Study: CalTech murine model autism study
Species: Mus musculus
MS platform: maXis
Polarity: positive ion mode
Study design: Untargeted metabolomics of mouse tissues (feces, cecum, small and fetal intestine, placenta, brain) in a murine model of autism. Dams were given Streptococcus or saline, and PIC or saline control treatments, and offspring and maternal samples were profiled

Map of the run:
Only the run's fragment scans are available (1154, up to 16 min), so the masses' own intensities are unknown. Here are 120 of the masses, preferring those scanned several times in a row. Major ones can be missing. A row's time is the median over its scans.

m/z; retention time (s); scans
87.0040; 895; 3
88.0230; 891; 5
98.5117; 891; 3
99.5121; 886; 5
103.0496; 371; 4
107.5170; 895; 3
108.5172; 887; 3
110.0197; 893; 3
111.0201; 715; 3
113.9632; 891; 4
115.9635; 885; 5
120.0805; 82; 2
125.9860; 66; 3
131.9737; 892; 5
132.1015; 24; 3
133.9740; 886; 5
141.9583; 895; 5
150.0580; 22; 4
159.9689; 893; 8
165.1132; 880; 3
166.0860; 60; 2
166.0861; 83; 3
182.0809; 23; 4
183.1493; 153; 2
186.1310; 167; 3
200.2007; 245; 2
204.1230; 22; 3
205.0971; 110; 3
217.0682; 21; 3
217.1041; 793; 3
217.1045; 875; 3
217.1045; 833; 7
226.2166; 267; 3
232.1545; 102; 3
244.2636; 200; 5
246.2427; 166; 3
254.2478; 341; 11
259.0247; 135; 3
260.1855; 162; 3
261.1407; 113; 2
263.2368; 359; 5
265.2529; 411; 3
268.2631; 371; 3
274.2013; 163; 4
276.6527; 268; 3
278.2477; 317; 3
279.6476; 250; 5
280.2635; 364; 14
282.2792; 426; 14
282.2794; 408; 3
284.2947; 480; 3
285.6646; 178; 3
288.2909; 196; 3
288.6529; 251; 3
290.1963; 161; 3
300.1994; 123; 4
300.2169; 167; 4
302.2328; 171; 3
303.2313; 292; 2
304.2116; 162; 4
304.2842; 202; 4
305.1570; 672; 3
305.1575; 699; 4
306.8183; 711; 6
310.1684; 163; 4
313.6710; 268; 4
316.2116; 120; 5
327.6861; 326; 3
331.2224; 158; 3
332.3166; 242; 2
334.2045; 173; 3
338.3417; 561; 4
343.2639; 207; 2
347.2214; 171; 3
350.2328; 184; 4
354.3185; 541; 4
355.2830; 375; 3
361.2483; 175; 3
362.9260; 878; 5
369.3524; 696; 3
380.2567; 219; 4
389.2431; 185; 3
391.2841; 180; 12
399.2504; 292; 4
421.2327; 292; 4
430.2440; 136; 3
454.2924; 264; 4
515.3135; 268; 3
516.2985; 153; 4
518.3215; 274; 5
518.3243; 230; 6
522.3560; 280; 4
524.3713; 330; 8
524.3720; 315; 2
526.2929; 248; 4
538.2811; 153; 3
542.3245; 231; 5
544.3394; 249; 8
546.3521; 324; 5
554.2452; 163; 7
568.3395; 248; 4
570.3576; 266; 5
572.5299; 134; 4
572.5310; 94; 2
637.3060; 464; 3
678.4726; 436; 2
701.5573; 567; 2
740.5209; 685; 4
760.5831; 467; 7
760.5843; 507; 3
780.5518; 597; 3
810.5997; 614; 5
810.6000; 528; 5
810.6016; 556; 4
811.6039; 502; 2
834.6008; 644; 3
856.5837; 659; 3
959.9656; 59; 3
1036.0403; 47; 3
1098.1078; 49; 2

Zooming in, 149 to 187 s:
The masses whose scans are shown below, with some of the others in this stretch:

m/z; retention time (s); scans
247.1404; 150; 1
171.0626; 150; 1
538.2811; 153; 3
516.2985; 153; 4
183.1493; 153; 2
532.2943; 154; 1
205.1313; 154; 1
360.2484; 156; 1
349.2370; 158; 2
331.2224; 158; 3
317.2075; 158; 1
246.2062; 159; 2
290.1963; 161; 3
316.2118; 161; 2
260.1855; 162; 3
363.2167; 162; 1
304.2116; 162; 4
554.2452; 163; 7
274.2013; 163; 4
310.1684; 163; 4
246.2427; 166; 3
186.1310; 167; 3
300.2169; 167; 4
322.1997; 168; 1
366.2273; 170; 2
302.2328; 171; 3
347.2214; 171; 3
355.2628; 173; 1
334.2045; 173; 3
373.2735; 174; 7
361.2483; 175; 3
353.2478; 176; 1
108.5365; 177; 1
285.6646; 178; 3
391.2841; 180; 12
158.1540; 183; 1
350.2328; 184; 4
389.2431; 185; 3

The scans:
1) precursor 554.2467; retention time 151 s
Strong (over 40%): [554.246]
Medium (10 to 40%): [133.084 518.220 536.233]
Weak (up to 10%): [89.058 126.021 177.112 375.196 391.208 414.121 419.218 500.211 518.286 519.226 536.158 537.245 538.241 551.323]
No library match. No formula scored well. Mass differences fit H2O to 536.233. Fragments with one fitting formula: 89.058 C4H9O2+.

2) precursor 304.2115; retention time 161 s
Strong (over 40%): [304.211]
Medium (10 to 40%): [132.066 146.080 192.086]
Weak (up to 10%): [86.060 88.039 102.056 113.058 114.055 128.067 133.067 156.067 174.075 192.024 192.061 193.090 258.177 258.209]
C15H30NO5+; most likely C15H29NO5 as [M+H]+. No structure assigned. (p = 0.97). Likely class: Carboxylic acids and derivatives.
Assigned peaks: m/z 304.211 C15H30NO5+ precursor; m/z 192.086 C7H14NO5+ loss of C8H16; m/z 174.075 C7H12NO4+ loss of C8H18O; m/z 146.080 C6H12NO3+ loss of C9H18O2; m/z 132.066 C5H10NO3+ loss of C10H20O2; m/z 114.055 C5H8NO2+ loss of C10H22O3; m/z 113.058 C6H9O2+ loss of C9H21NO3; m/z 88.039 C3H6NO2+; m/z 86.060 C4H8NO+

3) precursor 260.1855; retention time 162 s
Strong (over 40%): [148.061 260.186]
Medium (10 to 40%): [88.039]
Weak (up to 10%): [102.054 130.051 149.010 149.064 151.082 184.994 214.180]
Best ion formula, uncertain: C13H26NO4+. (p = 0.85). Likely class: Carboxylic acids and derivatives. This scan alone may not settle the call.
Assigned peaks: m/z 260.186 C13H26NO4+ precursor; m/z 148.061 C5H10NO4+ loss of C8H16; m/z 102.054 C4H8NO2+ loss of C9H18O2; m/z 88.039 C3H6NO2+ loss of C10H20O2

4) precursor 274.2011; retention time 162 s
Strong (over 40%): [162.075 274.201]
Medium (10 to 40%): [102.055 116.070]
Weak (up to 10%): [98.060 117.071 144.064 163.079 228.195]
C14H28NO4+; most likely C14H27NO4 as [M+H]+. No structure assigned. (p = 0.97). Likely class: Carboxylic acids and derivatives.
Assigned peaks: m/z 274.201 C14H28NO4+ precursor; m/z 228.195 C13H26NO2+ loss of CH2O2; m/z 162.075 C6H12NO4+ loss of C8H16; m/z 116.070 C5H10NO2+ loss of C9H18O2; m/z 102.055 C4H8NO2+ loss of C10H20O2; m/z 98.060 C5H8NO+ loss of C9H20O3

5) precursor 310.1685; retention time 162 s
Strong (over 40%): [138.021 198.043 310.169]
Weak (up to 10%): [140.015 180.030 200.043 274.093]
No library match. Ranked ion formulas (unconfirmed): C13H28NO5S+ 0.66. Top candidate: [M+H]+ of C13H27NO5S. If C13H28NO5S+: assigned ions: 198.043 C5H12NO5S+, 140.015 C6H6NOS+, 138.021 C3H8NO3S+.

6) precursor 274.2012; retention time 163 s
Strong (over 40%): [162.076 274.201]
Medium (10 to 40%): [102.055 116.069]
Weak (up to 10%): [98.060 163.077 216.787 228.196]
C14H28NO4+; most likely C14H27NO4 as [M+H]+. No structure assigned. (p = 0.97). Likely class: Carboxylic acids and derivatives.
Assigned peaks: m/z 274.201 C14H28NO4+ precursor; m/z 228.196 C13H26NO2+ loss of CH2O2; m/z 162.076 C6H12NO4+ loss of C8H16; m/z 116.069 C5H10NO2+ loss of C9H18O2; m/z 102.055 C4H8NO2+ loss of C10H20O2; m/z 98.060 C5H8NO+ loss of C9H20O3

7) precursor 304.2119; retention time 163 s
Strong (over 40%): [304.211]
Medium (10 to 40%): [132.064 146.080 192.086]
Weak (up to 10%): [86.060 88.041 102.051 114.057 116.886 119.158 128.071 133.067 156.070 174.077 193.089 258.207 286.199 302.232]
C15H30NO5+; most likely C15H29NO5 as [M+H]+. No structure assigned. (p = 0.98). Likely class: Carboxylic acids and derivatives.
Assigned peaks: m/z 304.211 C15H30NO5+ precursor; m/z 286.199 C15H28NO4+ loss of H2O; m/z 258.207 C14H28NO3+ loss of CH2O2; m/z 192.086 C7H14NO5+ loss of C8H16; m/z 174.077 C7H12NO4+ loss of C8H18O; m/z 146.080 C6H12NO3+ loss of C9H18O2; m/z 132.064 C5H10NO3+ loss of C10H20O2; m/z 86.060 C4H8NO+

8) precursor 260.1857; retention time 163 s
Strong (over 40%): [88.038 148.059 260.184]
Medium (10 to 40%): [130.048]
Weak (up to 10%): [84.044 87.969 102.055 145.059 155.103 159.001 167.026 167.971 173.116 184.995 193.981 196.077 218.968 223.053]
Best ion formula, uncertain: C13H26NO4+. (p = 0.85). Likely class: Carboxylic acids and derivatives. This scan alone may not settle the call.
Assigned peaks: m/z 260.184 C13H26NO4+ precursor; m/z 173.116 C9H17O3+ loss of C4H9NO; m/z 148.059 C5H10NO4+ loss of C8H16; m/z 102.055 C4H8NO2+ loss of C9H18O2; m/z 88.038 C3H6NO2+ loss of C10H20O2; m/z 84.044 C4H6NO+ loss of C9H20O3

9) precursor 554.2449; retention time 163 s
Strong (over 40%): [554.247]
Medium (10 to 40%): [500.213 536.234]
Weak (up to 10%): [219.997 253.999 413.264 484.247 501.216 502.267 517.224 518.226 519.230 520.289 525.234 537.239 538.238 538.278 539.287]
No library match. Ranked ion formulas (unconfirmed): C23H40NO14+ 0.77. Top candidate: [M+H]+ of C23H39NO14. If C23H40NO14+: assigned ions: 536.234 C23H38NO13+, 518.226 C23H36NO12+, 500.213 C23H34NO11+. Mass differences fit H2O to 536.234, 2 H2O to 518.226, 3 H2O to 500.213.

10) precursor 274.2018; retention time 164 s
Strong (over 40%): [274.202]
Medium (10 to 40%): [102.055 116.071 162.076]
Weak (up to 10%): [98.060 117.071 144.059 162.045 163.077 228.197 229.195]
C14H28NO4+; most likely C14H27NO4 as [M+H]+. No structure assigned. (p = 0.96). Likely class: Carboxylic acids and derivatives.
Assigned peaks: m/z 274.202 C14H28NO4+ precursor; m/z 162.076 C6H12NO4+ loss of C8H16; m/z 117.071 C9H9+; m/z 116.071 C5H10NO2+ loss of C9H18O2; m/z 102.055 C4H8NO2+ loss of C10H20O2

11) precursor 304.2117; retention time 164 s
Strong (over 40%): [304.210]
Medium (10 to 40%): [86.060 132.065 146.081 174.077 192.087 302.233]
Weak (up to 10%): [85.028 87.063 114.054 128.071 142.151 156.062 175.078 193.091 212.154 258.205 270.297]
C15H30NO5+; most likely C15H29NO5 as [M+H]+. No structure assigned. (p = 0.96). Likely class: Carboxylic acids and derivatives.
Assigned peaks: m/z 304.210 C15H30NO5+ precursor; m/z 258.205 C14H28NO3+ loss of CH2O2; m/z 192.087 C7H14NO5+ loss of C8H16; m/z 174.077 C7H12NO4+ loss of C8H18O; m/z 146.081 C6H12NO3+ loss of C9H18O2; m/z 132.065 C5H10NO3+ loss of C10H20O2; m/z 128.071 C6H10NO2+ loss of C9H20O3; m/z 114.054 C5H8NO2+ loss of C10H22O3; m/z 86.060 C4H8NO+; m/z 85.028 C4H5O2+

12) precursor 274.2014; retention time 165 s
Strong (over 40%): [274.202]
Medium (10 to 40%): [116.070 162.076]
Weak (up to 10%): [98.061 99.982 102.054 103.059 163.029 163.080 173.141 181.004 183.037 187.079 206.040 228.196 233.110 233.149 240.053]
C14H28NO4+; most likely C14H27NO4 as [M+H]+. No structure assigned. (p = 0.74). Likely class: Carboxylic acids and derivatives. This scan alone may not settle the call.
Assigned peaks: m/z 274.202 C14H28NO4+ precursor; m/z 228.196 C13H26NO2+ loss of CH2O2; m/z 162.076 C6H12NO4+ loss of C8H16; m/z 116.070 C5H10NO2+ loss of C9H18O2; m/z 102.054 C4H8NO2+ loss of C10H20O2; m/z 98.061 C5H8NO+ loss of C9H20O3

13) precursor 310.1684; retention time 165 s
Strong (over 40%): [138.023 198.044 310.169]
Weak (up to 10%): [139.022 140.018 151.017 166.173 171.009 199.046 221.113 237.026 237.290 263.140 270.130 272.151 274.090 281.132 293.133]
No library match. Ranked ion formulas (unconfirmed): C13H28NO5S+ 0.14.

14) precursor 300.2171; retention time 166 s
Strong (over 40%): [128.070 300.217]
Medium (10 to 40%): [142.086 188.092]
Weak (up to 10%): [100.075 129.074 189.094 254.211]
C16H30NO4+; most likely C16H29NO4 as [M+H]+. No structure assigned. (p = 0.99). Likely class: Carboxylic acids and derivatives.
Assigned peaks: m/z 300.217 C16H30NO4+ precursor; m/z 254.211 C15H28NO2+ loss of CH2O2; m/z 188.092 C8H14NO4+ loss of C8H16; m/z 142.086 C7H12NO2+ loss of C9H18O2; m/z 128.070 C6H10NO2+ loss of C10H20O2; m/z 100.075 C5H10NO+
Structure candidates for C16H29NO4 [M+H]+, most likely first: 4-(2-ethylhexoxy)-4-oxo-2-pyrrolidin-1-ylbutanoic acid, CCCCC(CC)COC(=O)CC(C(=O)O)N1CCCC1: 22%; CCCCC(CC)COC(=O)CCN1CCCC1C(=O)O (in silico): 8%; something else: 70%

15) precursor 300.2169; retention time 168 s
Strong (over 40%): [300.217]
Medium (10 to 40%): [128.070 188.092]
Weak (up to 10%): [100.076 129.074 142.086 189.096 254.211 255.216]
C16H30NO4+; most likely C16H29NO4 as [M+H]+. No structure assigned. (p = 0.99). Likely class: Carboxylic acids and derivatives.
Assigned peaks: m/z 300.217 C16H30NO4+ precursor; m/z 254.211 C15H28NO2+ loss of CH2O2; m/z 188.092 C8H14NO4+ loss of C8H16; m/z 142.086 C7H12NO2+ loss of C9H18O2; m/z 128.070 C6H10NO2+ loss of C10H20O2; m/z 100.076 C5H10NO+
Structure candidates for C16H29NO4 [M+H]+, most likely first: 4-(2-ethylhexoxy)-4-oxo-2-pyrrolidin-1-ylbutanoic acid, CCCCC(CC)COC(=O)CC(C(=O)O)N1CCCC1: 22%; CCCCC(CC)COC(=O)CCN1CCCC1C(=O)O (in silico): 8%; something else: 70%

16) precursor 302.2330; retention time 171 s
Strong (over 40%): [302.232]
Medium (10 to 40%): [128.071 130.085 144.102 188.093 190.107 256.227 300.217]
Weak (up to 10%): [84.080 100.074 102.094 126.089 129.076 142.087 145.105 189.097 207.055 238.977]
The ion is C16H32NO4+. (p = 0.97). Likely class: Carboxylic acids and derivatives.
Assigned peaks: m/z 302.232 C16H32NO4+ precursor; m/z 256.227 C15H30NO2+ loss of CH2O2; m/z 190.107 C8H16NO4+ loss of C8H16; m/z 144.102 C7H14NO2+ loss of C9H18O2; m/z 142.087 C7H12NO2+ loss of C9H20O2; m/z 130.085 C6H12NO2+ loss of C10H20O2; m/z 128.071 C6H10NO2+ loss of C10H22O2; m/z 84.080 C5H10N+

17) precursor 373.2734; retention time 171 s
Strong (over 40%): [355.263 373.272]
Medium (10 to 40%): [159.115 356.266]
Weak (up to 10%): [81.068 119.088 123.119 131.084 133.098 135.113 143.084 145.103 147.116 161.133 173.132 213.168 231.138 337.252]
The ion is C24H37O3+. (p = 1.00). Likely class: Steroids and steroid derivatives.
Assigned peaks: m/z 373.272 C24H37O3+ precursor; m/z 355.263 C24H35O2+ loss of H2O; m/z 337.252 C24H33O+ loss of 2 H2O; m/z 231.138 C15H19O2+ loss of C9H18O; m/z 173.132 C13H17+; m/z 161.133 C12H17+; m/z 159.115 C12H15+; m/z 147.116 C11H15+; m/z 143.084 C11H11+; m/z 131.084 C10H11+; m/z 81.068 C6H9+

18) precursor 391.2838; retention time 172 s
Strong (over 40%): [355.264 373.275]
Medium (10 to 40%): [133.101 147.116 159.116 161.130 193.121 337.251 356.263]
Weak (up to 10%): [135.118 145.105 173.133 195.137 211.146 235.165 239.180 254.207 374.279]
The ion is C24H39O4+. (p = 1.00). Likely class: Steroids and steroid derivatives.
Assigned peaks: m/z 373.275 C24H37O3+ loss of H2O; m/z 355.264 C24H35O2+ loss of 2 H2O; m/z 337.251 C24H33O+ loss of 3 H2O; m/z 211.146 C16H19+; m/z 195.137 C12H19O2+ loss of C12H20O2; m/z 193.121 C12H17O2+ loss of C12H22O2; m/z 173.133 C13H17+; m/z 159.116 C12H15+; m/z 147.116 C11H15+; m/z 133.101 C10H13+

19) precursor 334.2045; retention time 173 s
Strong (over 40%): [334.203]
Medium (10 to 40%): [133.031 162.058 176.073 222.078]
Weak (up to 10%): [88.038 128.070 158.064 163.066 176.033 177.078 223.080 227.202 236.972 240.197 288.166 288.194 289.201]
C16H32NO4S+; most likely C16H31NO4S as [M+H]+. No structure assigned. (p = 0.96). Likely class: Carboxylic acids and derivatives.
Assigned peaks: m/z 334.203 C16H32NO4S+ precursor; m/z 227.202 C14H27O2+ loss of C2H5NO2S; m/z 222.078 C8H16NO4S+ loss of C8H16; m/z 176.073 C7H14NO2S+ loss of C9H18O2; m/z 162.058 C6H12NO2S+ loss of C10H20O2; m/z 158.064 C7H12NOS+ loss of C9H20O3; m/z 133.031 C5H9O2S+; m/z 128.070 C6H10NO2+

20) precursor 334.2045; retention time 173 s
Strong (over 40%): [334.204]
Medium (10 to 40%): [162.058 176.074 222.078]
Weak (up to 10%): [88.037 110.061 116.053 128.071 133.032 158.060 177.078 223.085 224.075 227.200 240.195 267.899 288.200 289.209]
C16H32NO4S+; most likely C16H31NO4S as [M+H]+. No structure assigned. (p = 0.97). Likely class: Carboxylic acids and derivatives.
Assigned peaks: m/z 334.204 C16H32NO4S+ precursor; m/z 288.200 C15H30NO2S+ loss of CH2O2; m/z 240.195 C14H26NO2+ loss of C2H6O2S; m/z 227.200 C14H27O2+ loss of C2H5NO2S; m/z 222.078 C8H16NO4S+ loss of C8H16; m/z 176.074 C7H14NO2S+ loss of C9H18O2; m/z 162.058 C6H12NO2S+ loss of C10H20O2; m/z 133.032 C5H9O2S+; m/z 128.071 C6H10NO2+; m/z 116.053 C5H10NS+; m/z 110.061 C6H8NO+

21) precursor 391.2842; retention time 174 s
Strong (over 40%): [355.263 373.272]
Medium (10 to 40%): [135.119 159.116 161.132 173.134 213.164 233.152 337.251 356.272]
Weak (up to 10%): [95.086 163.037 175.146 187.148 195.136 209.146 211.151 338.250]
The ion is C24H39O4+. (p = 0.98). Likely class: Steroids and steroid derivatives.
Assigned peaks: m/z 373.272 C24H37O3+ loss of H2O; m/z 355.263 C24H35O2+ loss of 2 H2O; m/z 337.251 C24H33O+ loss of 3 H2O; m/z 233.152 C15H21O2+ loss of C9H18O2; m/z 213.164 C16H21+ loss of C8H18O4; m/z 195.136 C12H19O2+ loss of C12H20O2; m/z 187.148 C14H19+; m/z 161.132 C12H17+; m/z 159.116 C12H15+; m/z 95.086 C7H11+

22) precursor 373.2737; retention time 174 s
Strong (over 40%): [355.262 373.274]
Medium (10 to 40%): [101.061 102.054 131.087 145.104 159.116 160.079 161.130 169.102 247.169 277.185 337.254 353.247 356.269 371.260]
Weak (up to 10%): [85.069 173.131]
The ion is C24H37O3+. (p = 0.99). Likely class: Steroids and steroid derivatives.
Assigned peaks: m/z 373.274 C24H37O3+ precursor; m/z 355.262 C24H35O2+ loss of H2O; m/z 337.254 C24H33O+ loss of 2 H2O; m/z 247.169 C16H23O2+ loss of C8H14O; m/z 173.131 C13H17+; m/z 169.102 C13H13+; m/z 159.116 C12H15+; m/z 101.061 C5H9O2+

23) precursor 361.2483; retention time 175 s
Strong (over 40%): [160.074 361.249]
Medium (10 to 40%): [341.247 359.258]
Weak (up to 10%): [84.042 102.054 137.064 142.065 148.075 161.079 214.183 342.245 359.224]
C21H33N2O3+; most likely C21H32N2O3 as [M+H]+. No structure assigned. (p = 0.94). Likely class: Indoles and derivatives.
Assigned peaks: m/z 361.249 C21H33N2O3+ precursor; m/z 160.074 C10H10NO+; m/z 148.075 C9H10NO+; m/z 102.054 C4H8NO2+
Structure candidates for C21H32N2O3 [M+H]+, most likely first: 3-hydroxyundecanoyl serotonin, CCCCCCCCC(O)CC(=O)NCCc1c[nH]c2ccc(O)cc12 (in silico): 11%; something else: 89%

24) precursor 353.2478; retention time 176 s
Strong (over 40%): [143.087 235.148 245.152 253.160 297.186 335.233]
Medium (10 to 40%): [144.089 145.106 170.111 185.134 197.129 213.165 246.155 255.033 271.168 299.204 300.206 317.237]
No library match. No formula scored well. Mass differences fit C4H8 to 297.186.

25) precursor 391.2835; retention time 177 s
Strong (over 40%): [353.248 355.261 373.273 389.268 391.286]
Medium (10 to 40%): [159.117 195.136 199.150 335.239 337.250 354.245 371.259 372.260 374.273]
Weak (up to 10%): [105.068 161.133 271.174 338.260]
The ion is C24H39O4+. (p = 1.00). Likely class: Steroids and steroid derivatives.
Assigned peaks: m/z 391.286 C24H39O4+ precursor; m/z 373.273 C24H37O3+ loss of H2O; m/z 355.261 C24H35O2+ loss of 2 H2O; m/z 337.250 C24H33O+ loss of 3 H2O; m/z 195.136 C12H19O2+ loss of C12H20O2; m/z 161.133 C12H17+; m/z 159.117 C12H15+; m/z 105.068 C8H9+

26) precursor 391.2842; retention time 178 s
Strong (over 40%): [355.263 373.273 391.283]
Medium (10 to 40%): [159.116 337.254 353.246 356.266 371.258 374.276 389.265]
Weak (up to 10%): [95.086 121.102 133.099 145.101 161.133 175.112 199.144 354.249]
The ion is C24H39O4+. (p = 1.00). Likely class: Steroids and steroid derivatives.
Assigned peaks: m/z 391.283 C24H39O4+ precursor; m/z 373.273 C24H37O3+ loss of H2O; m/z 355.263 C24H35O2+ loss of 2 H2O; m/z 337.254 C24H33O+ loss of 3 H2O; m/z 175.112 C12H15O+; m/z 161.133 C12H17+; m/z 159.116 C12H15+; m/z 145.101 C11H13+; m/z 121.102 C9H13+; m/z 95.086 C7H11+

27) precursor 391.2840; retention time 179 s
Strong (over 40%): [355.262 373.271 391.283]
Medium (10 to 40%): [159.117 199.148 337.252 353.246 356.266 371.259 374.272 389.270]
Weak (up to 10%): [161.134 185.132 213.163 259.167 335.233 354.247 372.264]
The ion is C24H39O4+. (p = 1.00). Likely class: Steroids and steroid derivatives.
Assigned peaks: m/z 391.283 C24H39O4+ precursor; m/z 373.271 C24H37O3+ loss of H2O; m/z 355.262 C24H35O2+ loss of 2 H2O; m/z 337.252 C24H33O+ loss of 3 H2O; m/z 259.167 C17H23O2+ loss of C7H16O2; m/z 213.163 C16H21+ loss of C8H18O4; m/z 199.148 C15H19+ loss of C9H20O4; m/z 185.132 C14H17+; m/z 159.117 C12H15+

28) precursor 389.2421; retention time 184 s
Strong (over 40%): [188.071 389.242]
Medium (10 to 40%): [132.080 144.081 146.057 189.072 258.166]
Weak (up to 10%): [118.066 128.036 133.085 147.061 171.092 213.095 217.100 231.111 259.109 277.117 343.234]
C22H33N2O4+; most likely C22H32N2O4 as [M+H]+. No structure assigned. (p = 0.95). Likely class: Carboxylic acids and derivatives.
Assigned peaks: m/z 389.242 C22H33N2O4+ precursor; m/z 277.117 C14H17N2O4+ loss of C8H16; m/z 259.109 C14H15N2O3+ loss of C8H18O; m/z 231.111 C13H15N2O2+ loss of C9H18O2; m/z 188.071 C11H10NO2+; m/z 171.092 C11H11N2+; m/z 144.081 C10H10N+; m/z 132.080 C9H10N+; m/z 118.066 C8H8N+
Structure candidates for C22H32N2O4 [M+H]+, most likely first: CCCCCCCCOC(=O)CCNC(Cc1c[nH]c2ccccc12)C(=O)O (in silico): 9%; CCCCC(CC)COC(=O)CCNC(Cc1c[nH]c2ccccc12)C(=O)O (in silico): 8%; something else: 83%

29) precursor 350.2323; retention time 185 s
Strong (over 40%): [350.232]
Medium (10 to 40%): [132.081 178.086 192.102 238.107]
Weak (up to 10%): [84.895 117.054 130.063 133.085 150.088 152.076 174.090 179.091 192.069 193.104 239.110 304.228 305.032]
C20H32NO4+; most likely C20H31NO4 as [M+H]+. No structure assigned. (p = 0.96). Likely class: Carboxylic acids and derivatives.
Assigned peaks: m/z 350.232 C20H32NO4+ precursor; m/z 304.228 C19H30NO2+ loss of CH2O2; m/z 238.107 C12H16NO4+ loss of C8H16; m/z 192.102 C11H14NO2+ loss of C9H18O2; m/z 178.086 C10H12NO2+ loss of C10H20O2; m/z 174.090 C11H12NO+ loss of C9H20O3; m/z 132.081 C9H10N+
Structure candidates for C20H31NO4 [M+H]+, most likely first: CCCCC(CC)COC(=O)CCNC(Cc1ccccc1)C(=O)O (in silico): 16%; something else: 84%

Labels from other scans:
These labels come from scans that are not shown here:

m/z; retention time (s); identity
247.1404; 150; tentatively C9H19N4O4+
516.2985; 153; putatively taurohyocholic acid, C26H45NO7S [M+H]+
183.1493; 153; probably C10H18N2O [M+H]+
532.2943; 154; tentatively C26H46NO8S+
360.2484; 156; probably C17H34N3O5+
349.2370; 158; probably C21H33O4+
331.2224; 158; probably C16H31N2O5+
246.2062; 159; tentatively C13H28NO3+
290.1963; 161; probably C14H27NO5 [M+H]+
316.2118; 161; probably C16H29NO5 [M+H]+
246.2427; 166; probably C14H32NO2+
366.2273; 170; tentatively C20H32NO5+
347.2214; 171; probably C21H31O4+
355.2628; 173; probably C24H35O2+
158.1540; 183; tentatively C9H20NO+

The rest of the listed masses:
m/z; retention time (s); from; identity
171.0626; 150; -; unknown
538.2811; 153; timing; probably [M+Na]+ of the molecule that gives 516.2985 (putatively taurohyocholic acid)
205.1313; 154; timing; probably [M+Na]+ of the molecule that gives 183.1493 (C10H18N2O)
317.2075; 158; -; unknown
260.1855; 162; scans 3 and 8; tentatively C13H26NO4+
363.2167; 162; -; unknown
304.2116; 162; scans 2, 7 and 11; probably C15H29NO5 [M+H]+
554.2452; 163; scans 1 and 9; unknown
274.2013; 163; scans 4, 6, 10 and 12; probably C14H27NO4 [M+H]+
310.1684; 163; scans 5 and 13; unknown
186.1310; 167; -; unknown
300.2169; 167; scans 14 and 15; probably C16H29NO4 [M+H]+
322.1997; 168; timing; probably [M+Na]+ of the molecule that gives 300.2169 (C16H29NO4)
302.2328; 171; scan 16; C16H32NO4+
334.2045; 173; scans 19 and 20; probably C16H31NO4S [M+H]+
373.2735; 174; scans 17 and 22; C24H37O3+
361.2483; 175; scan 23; probably C21H32N2O3 [M+H]+
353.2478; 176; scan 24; unknown
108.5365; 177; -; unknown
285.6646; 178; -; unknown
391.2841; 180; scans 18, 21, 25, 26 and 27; C24H39O4+
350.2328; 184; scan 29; probably C20H31NO4 [M+H]+
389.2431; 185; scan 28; probably C22H32N2O4 [M+H]+

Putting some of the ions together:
- At 153 s, 2 masses probably come from one molecule, putatively taurohyocholic acid (C26H45NO7S): 516.2985 [M+H]+ and 538.2811 [M+Na]+.
- At 153 s, 2 masses probably come from one molecule, C10H18N2O: 183.1493 [M+H]+ and 205.1313 [M+Na]+.
- At 167 s, 2 masses probably come from one molecule, C16H29NO4: 300.2169 [M+H]+ and 322.1997 [M+Na]+.